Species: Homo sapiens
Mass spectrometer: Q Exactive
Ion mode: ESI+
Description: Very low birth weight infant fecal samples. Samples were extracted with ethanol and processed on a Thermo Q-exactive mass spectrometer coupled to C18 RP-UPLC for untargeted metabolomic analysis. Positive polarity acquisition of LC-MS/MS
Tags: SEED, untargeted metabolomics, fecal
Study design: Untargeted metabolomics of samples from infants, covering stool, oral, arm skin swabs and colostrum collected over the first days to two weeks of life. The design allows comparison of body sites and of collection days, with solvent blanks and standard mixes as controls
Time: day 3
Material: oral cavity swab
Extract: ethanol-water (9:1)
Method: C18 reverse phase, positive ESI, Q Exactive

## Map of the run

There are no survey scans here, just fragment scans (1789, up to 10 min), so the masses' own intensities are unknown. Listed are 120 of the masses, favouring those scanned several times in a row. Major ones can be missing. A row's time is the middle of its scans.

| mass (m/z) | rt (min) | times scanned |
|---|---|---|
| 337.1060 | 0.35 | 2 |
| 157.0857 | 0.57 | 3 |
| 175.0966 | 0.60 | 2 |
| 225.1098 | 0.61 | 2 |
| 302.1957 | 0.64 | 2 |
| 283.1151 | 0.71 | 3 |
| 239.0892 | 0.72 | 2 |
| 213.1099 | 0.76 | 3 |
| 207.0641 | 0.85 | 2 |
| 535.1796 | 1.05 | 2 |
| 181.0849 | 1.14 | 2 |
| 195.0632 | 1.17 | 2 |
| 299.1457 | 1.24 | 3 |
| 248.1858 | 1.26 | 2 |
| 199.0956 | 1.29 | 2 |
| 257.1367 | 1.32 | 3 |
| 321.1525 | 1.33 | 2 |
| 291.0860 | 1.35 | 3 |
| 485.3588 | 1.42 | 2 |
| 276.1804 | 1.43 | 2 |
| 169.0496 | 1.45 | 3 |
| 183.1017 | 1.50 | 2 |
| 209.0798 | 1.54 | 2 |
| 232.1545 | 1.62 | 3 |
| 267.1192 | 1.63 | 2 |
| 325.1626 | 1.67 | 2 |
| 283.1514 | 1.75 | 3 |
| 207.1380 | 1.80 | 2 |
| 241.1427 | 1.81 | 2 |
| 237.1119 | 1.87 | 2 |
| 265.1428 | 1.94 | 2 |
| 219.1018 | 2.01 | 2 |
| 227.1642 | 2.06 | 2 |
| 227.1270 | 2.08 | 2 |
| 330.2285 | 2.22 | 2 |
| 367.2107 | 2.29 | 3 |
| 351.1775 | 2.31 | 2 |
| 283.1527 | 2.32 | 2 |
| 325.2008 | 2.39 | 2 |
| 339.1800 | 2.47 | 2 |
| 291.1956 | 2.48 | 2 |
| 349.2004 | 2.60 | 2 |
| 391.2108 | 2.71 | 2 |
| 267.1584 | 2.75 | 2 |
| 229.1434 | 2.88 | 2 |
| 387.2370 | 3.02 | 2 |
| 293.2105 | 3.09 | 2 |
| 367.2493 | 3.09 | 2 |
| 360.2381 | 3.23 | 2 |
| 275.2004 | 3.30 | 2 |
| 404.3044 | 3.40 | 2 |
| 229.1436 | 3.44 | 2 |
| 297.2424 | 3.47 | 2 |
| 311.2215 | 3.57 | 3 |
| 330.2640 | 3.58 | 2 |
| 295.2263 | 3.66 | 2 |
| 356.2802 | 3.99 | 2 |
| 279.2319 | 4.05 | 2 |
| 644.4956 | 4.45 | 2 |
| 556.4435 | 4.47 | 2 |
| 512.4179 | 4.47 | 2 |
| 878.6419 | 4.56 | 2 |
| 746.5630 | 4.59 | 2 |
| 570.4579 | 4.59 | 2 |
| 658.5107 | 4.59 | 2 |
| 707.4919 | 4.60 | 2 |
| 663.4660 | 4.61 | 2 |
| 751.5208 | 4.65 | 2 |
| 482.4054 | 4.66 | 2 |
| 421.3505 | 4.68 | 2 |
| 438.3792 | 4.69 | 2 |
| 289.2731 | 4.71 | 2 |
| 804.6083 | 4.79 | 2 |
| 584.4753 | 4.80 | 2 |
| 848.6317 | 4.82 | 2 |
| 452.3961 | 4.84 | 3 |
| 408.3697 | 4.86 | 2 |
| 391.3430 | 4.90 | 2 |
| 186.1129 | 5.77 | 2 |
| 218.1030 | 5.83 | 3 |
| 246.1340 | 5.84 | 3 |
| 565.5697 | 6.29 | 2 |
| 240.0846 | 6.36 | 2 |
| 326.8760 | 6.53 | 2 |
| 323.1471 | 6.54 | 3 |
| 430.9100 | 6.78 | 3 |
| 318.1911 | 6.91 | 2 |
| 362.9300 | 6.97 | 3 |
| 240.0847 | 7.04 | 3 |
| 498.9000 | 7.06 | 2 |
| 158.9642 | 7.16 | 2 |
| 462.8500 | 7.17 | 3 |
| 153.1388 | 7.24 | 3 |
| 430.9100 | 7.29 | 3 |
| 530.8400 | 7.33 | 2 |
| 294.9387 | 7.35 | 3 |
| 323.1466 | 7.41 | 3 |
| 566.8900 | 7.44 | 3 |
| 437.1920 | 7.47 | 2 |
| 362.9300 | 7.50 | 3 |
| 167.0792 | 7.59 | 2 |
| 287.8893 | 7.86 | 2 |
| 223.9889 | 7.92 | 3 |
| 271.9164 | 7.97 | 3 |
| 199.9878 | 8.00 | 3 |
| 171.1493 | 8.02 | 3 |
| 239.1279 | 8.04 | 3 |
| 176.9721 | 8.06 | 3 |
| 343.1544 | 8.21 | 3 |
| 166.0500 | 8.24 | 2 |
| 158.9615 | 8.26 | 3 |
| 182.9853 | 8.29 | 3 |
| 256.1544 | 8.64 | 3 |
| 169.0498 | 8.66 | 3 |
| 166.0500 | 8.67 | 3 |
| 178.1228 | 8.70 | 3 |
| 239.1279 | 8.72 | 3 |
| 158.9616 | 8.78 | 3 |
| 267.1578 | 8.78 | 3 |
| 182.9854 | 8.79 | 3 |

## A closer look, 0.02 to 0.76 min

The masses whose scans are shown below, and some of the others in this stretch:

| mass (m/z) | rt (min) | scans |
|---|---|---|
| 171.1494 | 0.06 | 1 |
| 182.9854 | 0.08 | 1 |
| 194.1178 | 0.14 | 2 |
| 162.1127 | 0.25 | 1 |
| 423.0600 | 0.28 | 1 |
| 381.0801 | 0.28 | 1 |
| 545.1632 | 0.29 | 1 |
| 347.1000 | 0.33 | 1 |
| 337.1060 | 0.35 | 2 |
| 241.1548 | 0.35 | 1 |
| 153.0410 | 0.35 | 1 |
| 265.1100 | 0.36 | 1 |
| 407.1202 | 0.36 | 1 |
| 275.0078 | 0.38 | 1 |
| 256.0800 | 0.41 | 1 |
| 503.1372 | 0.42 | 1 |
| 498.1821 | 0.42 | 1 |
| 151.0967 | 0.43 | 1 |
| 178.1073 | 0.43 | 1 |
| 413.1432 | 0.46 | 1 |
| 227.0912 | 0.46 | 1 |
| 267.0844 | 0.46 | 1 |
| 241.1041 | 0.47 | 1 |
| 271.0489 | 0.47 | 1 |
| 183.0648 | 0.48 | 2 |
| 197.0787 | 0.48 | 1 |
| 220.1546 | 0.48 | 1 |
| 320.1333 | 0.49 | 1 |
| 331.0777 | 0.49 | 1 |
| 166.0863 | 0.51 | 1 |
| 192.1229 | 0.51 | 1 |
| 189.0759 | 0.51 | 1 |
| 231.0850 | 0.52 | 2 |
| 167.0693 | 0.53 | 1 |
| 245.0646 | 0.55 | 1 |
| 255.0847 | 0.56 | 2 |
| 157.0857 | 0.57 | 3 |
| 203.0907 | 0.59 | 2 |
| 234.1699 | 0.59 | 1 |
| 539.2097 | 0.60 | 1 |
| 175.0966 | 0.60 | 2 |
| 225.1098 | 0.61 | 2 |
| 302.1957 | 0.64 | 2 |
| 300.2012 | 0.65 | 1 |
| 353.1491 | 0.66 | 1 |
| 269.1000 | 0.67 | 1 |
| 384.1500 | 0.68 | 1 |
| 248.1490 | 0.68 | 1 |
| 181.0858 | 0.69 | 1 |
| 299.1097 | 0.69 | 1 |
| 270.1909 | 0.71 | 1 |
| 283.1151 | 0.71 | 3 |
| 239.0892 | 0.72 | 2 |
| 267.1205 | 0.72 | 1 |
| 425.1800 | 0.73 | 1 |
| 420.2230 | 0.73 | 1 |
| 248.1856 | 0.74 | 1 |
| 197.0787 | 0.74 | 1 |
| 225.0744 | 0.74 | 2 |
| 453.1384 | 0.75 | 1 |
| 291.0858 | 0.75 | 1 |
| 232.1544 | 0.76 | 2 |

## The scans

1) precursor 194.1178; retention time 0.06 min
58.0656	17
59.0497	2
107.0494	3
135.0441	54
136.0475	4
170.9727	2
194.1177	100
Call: [M]+ of C11H16NO2; a weak lead is (4-carboxyphenyl)methyl-trimethylazanium, C[N+](C)(C)Cc1ccc(C(=O)O)cc1 or something close to it. Confidence 0.52.
Peak formulas, by exact mass:
58.0656 = C3H8N+ (loss of C8H8O2)
107.0494 = C7H7O+ (loss of C4H9NO)
135.0441 = C8H7O2+ (loss of C3H9N)
194.1177 = C11H16NO2+ (precursor)
Chance of each structure for C11H16NO2 [M]+:
0.40 (4-carboxyphenyl)methyl-trimethylazanium, C[N+](C)(C)Cc1ccc(C(=O)O)cc1
0.06 (3-carboxyphenyl)methyl-trimethylazanium, C[N+](C)(C)Cc1cccc(C(=O)O)c1
0.54 something else

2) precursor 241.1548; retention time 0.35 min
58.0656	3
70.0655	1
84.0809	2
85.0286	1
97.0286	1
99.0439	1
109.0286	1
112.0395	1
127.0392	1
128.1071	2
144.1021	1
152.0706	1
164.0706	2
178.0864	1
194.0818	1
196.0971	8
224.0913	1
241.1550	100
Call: Best ion formula, uncertain: C12H21N2O3+. Confidence 0.78.
Peak formulas, by exact mass:
58.0656 = C3H8N+ (loss of C9H13NO3)
70.0655 = C4H8N+ (loss of C8H13NO3)
84.0809 = C5H10N+ (loss of C7H11NO3)
85.0286 = C4H5O2+ (loss of C8H16N2O)
97.0286 = C5H5O2+ (loss of C7H16N2O)
99.0439 = C5H7O2+ (loss of C7H14N2O)
109.0286 = C6H5O2+ (loss of C6H16N2O)
112.0395 = C5H6NO2+ (loss of C7H15NO)
127.0392 = C6H7O3+ (loss of C6H14N2)
128.1071 = C7H14NO+ (loss of C5H7NO2)
144.1021 = C7H14NO2+ (loss of C5H7NO)
152.0706 = C8H10NO2+ (loss of C4H11NO)
164.0706 = C9H10NO2+
178.0864 = C10H12NO2+
196.0971 = C10H14NO3+ (loss of C2H7N)
241.1550 = C12H21N2O3+ (precursor)

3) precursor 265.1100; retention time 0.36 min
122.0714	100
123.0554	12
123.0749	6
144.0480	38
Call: The ion is C12H17N4OS+. Confidence 1.00. Likely class: Diazines.
Peak formulas, by exact mass:
122.0714 = C6H8N3+ (loss of C6H9NOS)
123.0554 = C6H7N2O+ (loss of C6H10N2S)
144.0480 = C6H10NOS+ (loss of C6H7N3)

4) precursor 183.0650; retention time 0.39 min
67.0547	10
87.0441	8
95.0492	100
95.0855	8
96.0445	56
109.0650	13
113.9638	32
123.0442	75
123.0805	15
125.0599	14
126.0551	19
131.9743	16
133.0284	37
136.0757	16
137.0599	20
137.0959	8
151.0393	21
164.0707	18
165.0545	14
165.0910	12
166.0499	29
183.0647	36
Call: The ion is C9H11O4+. This scan alone may not settle the call. Confidence 0.97.
Peak formulas, by exact mass:
67.0547 = C5H7+ (loss of C4H4O4)
87.0441 = C4H7O2+ (loss of C5H4O2)
95.0492 = C6H7O+ (loss of C3H4O3)
95.0855 = C7H11+ (loss of C2O4)
109.0650 = C7H9O+ (loss of C2H2O3)
123.0442 = C7H7O2+ (loss of C2H4O2)
125.0599 = C7H9O2+ (loss of C2H2O2)
133.0284 = C8H5O2+
137.0599 = C8H9O2+ (loss of CH2O2)
151.0393 = C8H7O3+ (loss of CH4O)
165.0545 = C9H9O3+ (loss of H2O)
183.0647 = C9H11O4+ (precursor)
Chance of each structure for C9H10O4 [M+H]+:
0.23 Syringaldehyde, COc1cc(C=O)cc(OC)c1O
0.77 something else

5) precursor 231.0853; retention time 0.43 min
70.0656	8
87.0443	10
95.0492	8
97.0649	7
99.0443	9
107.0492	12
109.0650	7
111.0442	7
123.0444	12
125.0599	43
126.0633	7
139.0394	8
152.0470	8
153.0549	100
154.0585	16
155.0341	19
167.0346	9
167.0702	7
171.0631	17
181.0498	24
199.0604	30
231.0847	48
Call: Best ion formula, uncertain: C8H16NaO6+. This scan alone may not settle the call. Confidence 0.74.
Peak formulas, by exact mass:
87.0443 = C4H7O2+ (loss of C4H9NaO4)
95.0492 = C6H7O+
97.0649 = C6H9O+
99.0443 = C5H7O2+
107.0492 = C7H7O+
109.0650 = C7H9O+
111.0442 = C6H7O2+
123.0444 = C7H7O2+
125.0599 = C7H9O2+
139.0394 = C7H7O3+
153.0549 = C8H9O3+
171.0631 = C6H12NaO4+ (loss of C2H4O2)
231.0847 = C8H16NaO6+ (precursor)

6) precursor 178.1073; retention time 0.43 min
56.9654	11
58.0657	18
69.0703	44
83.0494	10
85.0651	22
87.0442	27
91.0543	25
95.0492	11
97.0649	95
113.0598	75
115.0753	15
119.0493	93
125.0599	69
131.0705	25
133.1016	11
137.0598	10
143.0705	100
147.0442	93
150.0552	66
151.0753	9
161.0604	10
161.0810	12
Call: Likely formula C7H12O4 ([M+NH4]+, ion C7H16NO4+). Confidence 0.97.
Peak formulas, by exact mass:
69.0703 = C5H9+ (loss of C2H7NO4)
83.0494 = C5H7O+
85.0651 = C5H9O+ (loss of C2H7NO3)
87.0442 = C4H7O2+ (loss of C3H9NO2)
95.0492 = C6H7O+
97.0649 = C6H9O+
113.0598 = C6H9O2+
115.0753 = C6H11O2+ (loss of CH5NO2)
125.0599 = C7H9O2+ (loss of 2 H2O + NH3)
131.0705 = C6H11O3+ (loss of CH5NO)
143.0705 = C7H11O3+ (loss of H2O + NH3)
161.0810 = C7H13O4+ (loss of NH3)

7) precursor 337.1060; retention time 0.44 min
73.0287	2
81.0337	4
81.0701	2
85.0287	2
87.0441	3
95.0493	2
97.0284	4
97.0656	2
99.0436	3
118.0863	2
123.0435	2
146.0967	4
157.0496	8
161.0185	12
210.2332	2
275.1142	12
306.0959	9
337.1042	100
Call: Best ion formula, uncertain: C18H18NaO5+. This scan alone may not settle the call.

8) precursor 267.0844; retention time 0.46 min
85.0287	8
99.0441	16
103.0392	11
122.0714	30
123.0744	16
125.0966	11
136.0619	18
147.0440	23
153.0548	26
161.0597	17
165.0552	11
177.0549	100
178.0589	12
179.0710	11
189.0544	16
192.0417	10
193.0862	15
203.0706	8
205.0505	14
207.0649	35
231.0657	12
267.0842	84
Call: The ion is C11H16NaO6+. This ion alone may not settle the call. Confidence 0.97.
Peak formulas, by exact mass:
85.0287 = C4H5O2+ (loss of C7H11NaO4)
99.0441 = C5H7O2+ (loss of C6H9NaO4)
103.0392 = C4H7O3+ (loss of C7H9NaO3)
125.0966 = C8H13O+ (loss of C3H3NaO5)
147.0440 = C9H7O2+
153.0548 = C8H9O3+ (loss of C3H7NaO3)
161.0597 = C10H9O2+
165.0552 = C9H9O3+
177.0549 = C10H9O3+
179.0710 = C10H11O3+
189.0544 = C11H9O3+
193.0862 = C11H13O3+
207.0649 = C11H11O4+
267.0842 = C11H16NaO6+ (precursor)

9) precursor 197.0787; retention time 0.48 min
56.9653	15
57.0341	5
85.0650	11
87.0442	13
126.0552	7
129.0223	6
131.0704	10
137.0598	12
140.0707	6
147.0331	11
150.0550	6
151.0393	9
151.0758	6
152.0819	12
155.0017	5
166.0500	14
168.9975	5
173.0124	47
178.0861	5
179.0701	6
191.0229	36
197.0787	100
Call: Best ion formula, uncertain: C8H14NaO4+. This scan alone may not settle the call.

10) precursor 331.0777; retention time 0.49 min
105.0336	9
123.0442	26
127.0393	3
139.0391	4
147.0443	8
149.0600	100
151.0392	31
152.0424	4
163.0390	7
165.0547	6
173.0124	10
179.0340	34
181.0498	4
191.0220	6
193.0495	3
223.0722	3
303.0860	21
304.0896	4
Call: Formula C12H14N2O9 ([M+H]+), rings plus double bonds: 7. No structure assigned.
Peak formulas, by exact mass:
105.0336 = C7H5O+
123.0442 = C7H7O2+
139.0391 = C7H7O3+ (loss of C5H8N2O6)
147.0443 = C9H7O2+ (loss of C3H8N2O7)
149.0600 = C9H9O2+ (loss of C3H6N2O7)
151.0392 = C8H7O3+ (loss of C4H8N2O6)
163.0390 = C9H7O3+ (loss of C3H8N2O6)
165.0547 = C9H9O3+ (loss of C3H6N2O6)
179.0340 = C9H7O4+ (loss of C3H8N2O5)

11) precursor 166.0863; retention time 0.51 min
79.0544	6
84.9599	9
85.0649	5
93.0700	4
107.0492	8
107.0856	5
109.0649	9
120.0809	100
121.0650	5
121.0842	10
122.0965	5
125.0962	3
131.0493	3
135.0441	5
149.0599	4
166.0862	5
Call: The ion is C9H12NO2+. Confidence 1.00.
Peak formulas, by exact mass:
79.0544 = C6H7+ (loss of C3H5NO2)
85.0649 = C5H9O+ (loss of C4H3NO)
93.0700 = C7H9+ (loss of C2H3NO2)
107.0492 = C7H7O+ (loss of C2H5NO)
107.0856 = C8H11+ (loss of CHNO2)
109.0649 = C7H9O+ (loss of C2H3NO)
120.0809 = C8H10N+ (loss of CH2O2)
121.0650 = C8H9O+ (loss of CH3NO)
122.0965 = C8H12N+ (loss of CO2)
135.0441 = C8H7O2+ (loss of CH5N)
166.0862 = C9H12NO2+ (precursor)

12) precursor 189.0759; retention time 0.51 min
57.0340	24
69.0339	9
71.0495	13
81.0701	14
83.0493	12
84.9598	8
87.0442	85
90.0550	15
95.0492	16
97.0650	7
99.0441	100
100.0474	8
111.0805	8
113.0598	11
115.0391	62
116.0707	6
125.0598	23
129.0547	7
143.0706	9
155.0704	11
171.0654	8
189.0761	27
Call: The ion is C8H13O5+. Confidence 0.99.
Peak formulas, by exact mass:
57.0340 = C3H5O+ (loss of C5H8O4)
69.0339 = C4H5O+ (loss of C4H8O4)
71.0495 = C4H7O+ (loss of C4H6O4)
81.0701 = C6H9+ (loss of C2H4O5)
83.0493 = C5H7O+ (loss of C3H6O4)
87.0442 = C4H7O2+ (loss of C4H6O3)
95.0492 = C6H7O+ (loss of C2H6O4)
97.0650 = C6H9O+ (loss of C2H4O4)
99.0441 = C5H7O2+ (loss of C3H6O3)
111.0805 = C7H11O+ (loss of CH2O4)
113.0598 = C6H9O2+ (loss of C2H4O3)
115.0391 = C5H7O3+ (loss of C3H6O2)
125.0598 = C7H9O2+ (loss of CH2O2 + H2O)
129.0547 = C6H9O3+ (loss of C2H4O2)
143.0706 = C7H11O3+ (loss of CH2O2)
171.0654 = C8H11O4+ (loss of H2O)
189.0761 = C8H13O5+ (precursor)

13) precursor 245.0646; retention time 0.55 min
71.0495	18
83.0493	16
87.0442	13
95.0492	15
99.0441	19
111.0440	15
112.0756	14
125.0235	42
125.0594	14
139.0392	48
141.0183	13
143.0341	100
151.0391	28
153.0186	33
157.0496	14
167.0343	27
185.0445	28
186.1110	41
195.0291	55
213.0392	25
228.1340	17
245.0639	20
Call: Precursor loses CH4O to 213.0392, C2H4O2 to 185.0445. Small ions: 87.0442 C4H7O2+, 83.0493 C5H7O+, 71.0495 C4H7O+.

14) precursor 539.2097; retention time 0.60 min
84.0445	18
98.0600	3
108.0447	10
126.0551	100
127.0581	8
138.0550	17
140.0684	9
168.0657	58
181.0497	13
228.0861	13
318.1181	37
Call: Likely formula C21H34N2O14 ([M+H]+, ion C21H35N2O14+). Confidence 0.97.
Peak formulas, by exact mass:
84.0445 = C4H6NO+
108.0447 = C6H6NO+
126.0551 = C6H8NO2+
138.0550 = C7H8NO2+
168.0657 = C8H10NO3+
181.0497 = C9H9O4+
228.0861 = C10H14NO5+
318.1181 = C13H20NO8+
Chance of each structure for C21H34N2O14 [M+H]+:
0.12 (DAG)(NAM)-None, CC(=O)NC1C(OC2C(CO)OC(O)C(NC(C)=O)C2OC(C)C(=O)O)OC(COC(C)=O)C(O)C1O
0.08 CC(=O)NC1C(O)OC(CO)C(OC2OC(COC(C)=O)C(O)C(OC(C)C(=O)O)C2NC(C)=O)C1O (in silico)
0.05 (NAG)(DAM)-None, CC(=O)NC1C(OC2C(COC(C)=O)OC(O)C(NC(C)=O)C2OC(C)C(=O)O)OC(CO)C(O)C1O
0.75 something else

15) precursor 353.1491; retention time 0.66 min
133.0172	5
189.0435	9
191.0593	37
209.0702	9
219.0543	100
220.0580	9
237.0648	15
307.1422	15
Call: Tentative formulas, best first: C12H25N4O6S+, score 0.19.

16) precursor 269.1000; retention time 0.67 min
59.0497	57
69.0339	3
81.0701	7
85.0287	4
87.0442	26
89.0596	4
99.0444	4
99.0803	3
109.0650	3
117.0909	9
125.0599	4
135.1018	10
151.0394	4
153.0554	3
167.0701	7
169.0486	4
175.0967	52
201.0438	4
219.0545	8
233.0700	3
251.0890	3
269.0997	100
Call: Best ion formula, uncertain: C11H18NaO6+. This scan alone may not settle the call. Confidence 0.74.
Peak formulas, by exact mass:
59.0497 = C3H7O+
69.0339 = C4H5O+
81.0701 = C6H9+ (loss of C5H9NaO6)
85.0287 = C4H5O2+ (loss of C7H13NaO4)
87.0442 = C4H7O2+ (loss of C7H11NaO4)
89.0596 = C4H9O2+ (loss of C7H9NaO4)
99.0444 = C5H7O2+ (loss of C6H11NaO4)
99.0803 = C6H11O+ (loss of C5H7NaO5)
109.0650 = C7H9O+ (loss of C4H9NaO5)
117.0909 = C6H13O2+ (loss of C5H5NaO4)
125.0599 = C7H9O2+ (loss of C4H9NaO4)
135.1018 = C6H15O3+ (loss of C5H3NaO3)
151.0394 = C8H7O3+
153.0554 = C8H9O3+
167.0701 = C9H11O3+
175.0967 = C8H15O4+ (loss of C3H3NaO2)
251.0890 = C11H16NaO5+ (loss of H2O)
269.0997 = C11H18NaO6+ (precursor)

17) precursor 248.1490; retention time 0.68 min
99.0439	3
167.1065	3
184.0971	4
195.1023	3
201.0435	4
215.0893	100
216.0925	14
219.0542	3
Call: Likely formula C11H18O5 ([M+NH4]+, ion C11H22NO5+). Much of the strong signal is not assigned to this ion.

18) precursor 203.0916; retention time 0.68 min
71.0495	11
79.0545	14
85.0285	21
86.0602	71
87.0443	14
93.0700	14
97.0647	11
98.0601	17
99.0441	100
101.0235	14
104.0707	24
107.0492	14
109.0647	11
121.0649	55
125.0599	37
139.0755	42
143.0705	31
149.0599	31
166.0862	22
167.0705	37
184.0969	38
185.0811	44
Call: The ion is C9H15O5+. This scan alone may not settle the call. Confidence 0.94.
Peak formulas, by exact mass:
71.0495 = C4H7O+ (loss of C5H8O4)
79.0545 = C6H7+ (loss of C3H8O5)
85.0285 = C4H5O2+ (loss of C5H10O3)
87.0443 = C4H7O2+ (loss of C5H8O3)
93.0700 = C7H9+ (loss of C2H6O5)
97.0647 = C6H9O+ (loss of C3H6O4)
99.0441 = C5H7O2+ (loss of C4H8O3)
101.0235 = C4H5O3+ (loss of C5H10O2)
107.0492 = C7H7O+
109.0647 = C7H9O+ (loss of C2H6O4)
121.0649 = C8H9O+
125.0599 = C7H9O2+ (loss of C2H6O3)
139.0755 = C8H11O2+ (loss of CH2O2 + H2O)
143.0705 = C7H11O3+ (loss of C2H4O2)
149.0599 = C9H9O2+ (loss of 3 H2O)
167.0705 = C9H11O3+ (loss of 2 H2O)
185.0811 = C9H13O4+ (loss of H2O)

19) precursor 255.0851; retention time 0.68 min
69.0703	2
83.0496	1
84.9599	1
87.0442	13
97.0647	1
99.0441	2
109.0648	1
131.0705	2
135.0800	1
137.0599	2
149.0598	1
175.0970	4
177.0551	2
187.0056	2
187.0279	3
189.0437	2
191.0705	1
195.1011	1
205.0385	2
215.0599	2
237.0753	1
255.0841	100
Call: Likely formula C10H16O6 ([M+Na]+, ion C10H16NaO6+). Confidence 0.77.
Peak formulas, by exact mass:
69.0703 = C5H9+ (loss of C5H7NaO6)
83.0496 = C5H7O+ (loss of C5H9NaO5)
87.0442 = C4H7O2+ (loss of C6H9NaO4)
97.0647 = C6H9O+ (loss of C4H7NaO5)
99.0441 = C5H7O2+ (loss of C5H9NaO4)
109.0648 = C7H9O+ (loss of C3H7NaO5)
131.0705 = C6H11O3+ (loss of C4H5NaO3)
135.0800 = C9H11O+
137.0599 = C8H9O2+
149.0598 = C9H9O2+
175.0970 = C8H15O4+ (loss of C2HNaO2)
177.0551 = C10H9O3+
255.0841 = C10H16NaO6+ (precursor)

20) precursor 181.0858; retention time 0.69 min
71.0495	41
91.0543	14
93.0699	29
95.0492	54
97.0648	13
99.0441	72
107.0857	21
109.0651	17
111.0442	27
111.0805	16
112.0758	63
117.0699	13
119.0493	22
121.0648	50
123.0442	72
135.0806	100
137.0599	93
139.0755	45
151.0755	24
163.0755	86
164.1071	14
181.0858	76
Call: Likely formula C10H12O3 ([M+H]+, ion C10H13O3+). Confidence 0.75.
Peak formulas, by exact mass:
71.0495 = C4H7O+ (loss of C6H6O2)
91.0543 = C7H7+ (loss of C3H6O3)
93.0699 = C7H9+ (loss of C3H4O3)
95.0492 = C6H7O+ (loss of C4H6O2)
97.0648 = C6H9O+ (loss of C4H4O2)
99.0441 = C5H7O2+ (loss of C5H6O)
107.0857 = C8H11+ (loss of C2H2O3)
109.0651 = C7H9O+ (loss of C3H4O2)
111.0442 = C6H7O2+ (loss of C4H6O)
111.0805 = C7H11O+ (loss of C3H2O2)
117.0699 = C9H9+ (loss of CH2O2 + H2O)
119.0493 = C8H7O+ (loss of C2H6O2)
121.0648 = C8H9O+ (loss of C2H4O2)
123.0442 = C7H7O2+ (loss of C3H6O)
135.0806 = C9H11O+ (loss of CH2O2)
137.0599 = C8H9O2+ (loss of C2H4O)
139.0755 = C8H11O2+ (loss of C2H2O)
151.0755 = C9H11O2+ (loss of CH2O)
163.0755 = C10H11O2+ (loss of H2O)
181.0858 = C10H13O3+ (precursor)

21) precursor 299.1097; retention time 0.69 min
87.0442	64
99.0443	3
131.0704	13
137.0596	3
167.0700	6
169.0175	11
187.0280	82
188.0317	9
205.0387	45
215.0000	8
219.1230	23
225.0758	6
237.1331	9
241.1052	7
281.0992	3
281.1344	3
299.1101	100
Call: Best ion formula, uncertain: C12H20NaO7+. This scan alone may not settle the call.

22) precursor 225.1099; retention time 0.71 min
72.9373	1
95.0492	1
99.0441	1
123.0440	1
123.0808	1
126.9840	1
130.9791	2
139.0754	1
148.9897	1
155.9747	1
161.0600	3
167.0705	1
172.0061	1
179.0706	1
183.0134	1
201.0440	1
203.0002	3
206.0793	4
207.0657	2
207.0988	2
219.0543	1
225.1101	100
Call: Likely formula C10H18O4 ([M+Na]+, ion C10H18NaO4+).

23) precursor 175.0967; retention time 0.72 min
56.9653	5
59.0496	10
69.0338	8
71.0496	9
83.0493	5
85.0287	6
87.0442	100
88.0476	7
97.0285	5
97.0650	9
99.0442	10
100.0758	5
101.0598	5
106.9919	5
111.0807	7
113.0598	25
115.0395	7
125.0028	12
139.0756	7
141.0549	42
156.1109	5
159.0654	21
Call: Likely formula C8H14O4 ([M+H]+, ion C8H15O4+). Confidence 0.84.
Peak formulas, by exact mass:
59.0496 = C3H7O+ (loss of C5H8O3)
69.0338 = C4H5O+ (loss of C4H10O3)
71.0496 = C4H7O+ (loss of C4H8O3)
83.0493 = C5H7O+ (loss of C3H8O3)
85.0287 = C4H5O2+ (loss of C4H10O2)
87.0442 = C4H7O2+ (loss of C4H8O2)
97.0285 = C5H5O2+
97.0650 = C6H9O+ (loss of C2H6O3)
99.0442 = C5H7O2+ (loss of C3H8O2)
101.0598 = C5H9O2+ (loss of C3H6O2)
111.0807 = C7H11O+ (loss of CH2O2 + H2O)
113.0598 = C6H9O2+ (loss of C2H6O2)
115.0395 = C5H7O3+ (loss of C3H8O)
139.0756 = C8H11O2+ (loss of 2 H2O)
141.0549 = C7H9O3+
159.0654 = C7H11O4+ (loss of CH4)

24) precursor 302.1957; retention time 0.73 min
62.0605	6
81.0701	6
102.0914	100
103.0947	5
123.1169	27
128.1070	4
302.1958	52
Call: [M+H]+ of C15H27NO5; best candidate, uncertain: CC1(C)CC(OC(=O)CCC(=O)O)CC(C)(C)N1CCO. Confidence 0.66.
Peak formulas, by exact mass:
62.0605 = C2H8NO+
81.0701 = C6H9+
102.0914 = C5H12NO+
123.1169 = C9H15+ (loss of C6H13NO5)
128.1070 = C7H14NO+ (loss of C8H14O4)
302.1958 = C15H28NO5+ (precursor)
Chance of each structure for C15H27NO5 [M+H]+:
0.66 CC1(C)CC(OC(=O)CCC(=O)O)CC(C)(C)N1CCO
0.05 CC1(C)CC(O)CC(C)(C)N1CCOC(=O)CCC(=O)O
0.04 CCON1C(C)(C)CC(OC(=O)CCC(=O)O)CC1(C)C
0.03 CC(O)N1C(C)(C)CC(OC(=O)CCC(=O)O)CC1(C)C
0.22 something else

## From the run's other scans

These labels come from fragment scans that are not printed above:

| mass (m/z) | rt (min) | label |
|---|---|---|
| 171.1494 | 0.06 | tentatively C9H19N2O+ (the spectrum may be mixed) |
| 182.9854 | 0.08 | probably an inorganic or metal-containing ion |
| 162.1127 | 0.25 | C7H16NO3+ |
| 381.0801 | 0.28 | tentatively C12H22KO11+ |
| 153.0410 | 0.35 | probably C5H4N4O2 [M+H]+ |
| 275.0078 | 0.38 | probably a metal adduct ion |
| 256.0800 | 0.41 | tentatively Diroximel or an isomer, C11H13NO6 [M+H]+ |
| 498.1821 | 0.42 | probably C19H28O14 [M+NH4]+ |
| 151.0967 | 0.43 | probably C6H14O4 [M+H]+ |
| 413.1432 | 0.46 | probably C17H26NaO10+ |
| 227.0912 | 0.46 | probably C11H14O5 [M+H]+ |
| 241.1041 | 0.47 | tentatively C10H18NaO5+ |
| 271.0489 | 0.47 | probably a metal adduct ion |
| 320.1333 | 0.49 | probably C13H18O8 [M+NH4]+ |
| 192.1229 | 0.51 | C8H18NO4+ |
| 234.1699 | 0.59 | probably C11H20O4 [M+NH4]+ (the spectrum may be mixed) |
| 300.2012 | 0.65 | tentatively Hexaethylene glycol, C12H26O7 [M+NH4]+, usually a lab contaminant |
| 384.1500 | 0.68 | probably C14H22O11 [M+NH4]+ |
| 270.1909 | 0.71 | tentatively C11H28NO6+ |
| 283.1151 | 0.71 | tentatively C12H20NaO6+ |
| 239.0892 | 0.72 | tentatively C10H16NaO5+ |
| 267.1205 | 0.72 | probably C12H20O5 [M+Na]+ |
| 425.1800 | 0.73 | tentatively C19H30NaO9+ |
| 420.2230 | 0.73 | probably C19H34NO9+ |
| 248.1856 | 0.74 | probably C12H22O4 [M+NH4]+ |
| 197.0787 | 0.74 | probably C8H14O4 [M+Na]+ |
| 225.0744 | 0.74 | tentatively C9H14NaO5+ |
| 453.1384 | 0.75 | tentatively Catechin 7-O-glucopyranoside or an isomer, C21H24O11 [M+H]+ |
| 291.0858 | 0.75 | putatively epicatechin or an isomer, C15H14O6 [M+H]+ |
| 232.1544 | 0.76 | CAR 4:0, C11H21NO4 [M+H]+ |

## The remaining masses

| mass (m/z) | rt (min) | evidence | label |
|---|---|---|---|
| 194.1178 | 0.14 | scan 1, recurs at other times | tentatively (4-carboxyphenyl)methyl-trimethylazanium or an isomer, C11H16NO2 [M]+, usually a lab contaminant (perhaps background, or a peak's tail) |
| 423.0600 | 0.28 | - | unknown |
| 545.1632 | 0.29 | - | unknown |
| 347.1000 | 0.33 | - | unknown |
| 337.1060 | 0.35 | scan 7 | tentatively C18H18NaO5+ |
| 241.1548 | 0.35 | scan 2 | tentatively C12H21N2O3+ |
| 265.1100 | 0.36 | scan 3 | C12H17N4OS+ |
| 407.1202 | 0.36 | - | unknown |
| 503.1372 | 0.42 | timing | probably [M+Na]+ of the molecule that gives 498.1821 (C19H28O14) |
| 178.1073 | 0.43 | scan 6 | probably C7H12O4 [M+NH4]+ |
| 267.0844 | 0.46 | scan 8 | probably C11H16NaO6+ |
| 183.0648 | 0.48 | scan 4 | probably C9H11O4+ |
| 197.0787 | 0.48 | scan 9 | tentatively C8H14NaO4+ |
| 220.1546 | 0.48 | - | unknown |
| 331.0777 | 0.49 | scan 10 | probably C12H14N2O9 [M+H]+ |
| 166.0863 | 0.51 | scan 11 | C9H12NO2+ |
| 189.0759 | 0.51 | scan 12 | C8H13O5+ |
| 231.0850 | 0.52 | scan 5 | tentatively C8H16NaO6+ |
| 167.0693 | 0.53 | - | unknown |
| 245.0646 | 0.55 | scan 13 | unknown |
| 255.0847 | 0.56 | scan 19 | probably C10H16O6 [M+Na]+ |
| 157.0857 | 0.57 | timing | probably [M+H-H2O]+ of the molecule that gives 175.0966 (C8H14O4) |
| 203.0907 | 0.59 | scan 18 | probably C9H15O5+ |
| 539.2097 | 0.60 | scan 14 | probably C21H34N2O14 [M+H]+ |
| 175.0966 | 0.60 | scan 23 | probably C8H14O4 [M+H]+ |
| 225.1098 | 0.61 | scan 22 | probably C10H18O4 [M+Na]+ |
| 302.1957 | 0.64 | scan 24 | tentatively CC1(C)CC(OC(=O)CCC(=O)O)CC(C)(C)N1CCO, C15H27NO5 [M+H]+, usually a lab contaminant |
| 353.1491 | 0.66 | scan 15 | unknown |
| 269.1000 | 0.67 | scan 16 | tentatively C11H18NaO6+ |
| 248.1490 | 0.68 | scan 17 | probably C11H18O5 [M+NH4]+ (the spectrum may be mixed) |
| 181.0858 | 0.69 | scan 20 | probably C10H12O3 [M+H]+ |
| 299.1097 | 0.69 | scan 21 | tentatively C12H20NaO7+ |

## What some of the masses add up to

- At 0.42 min, 2 masses probably come from one molecule, C19H28O14: 498.1821 [M+NH4]+ and 503.1372 [M+Na]+.
- At 0.60 min, 2 masses probably come from one molecule, C8H14O4: 175.0966 [M+H]+ and 157.0857 [M+H-H2O]+.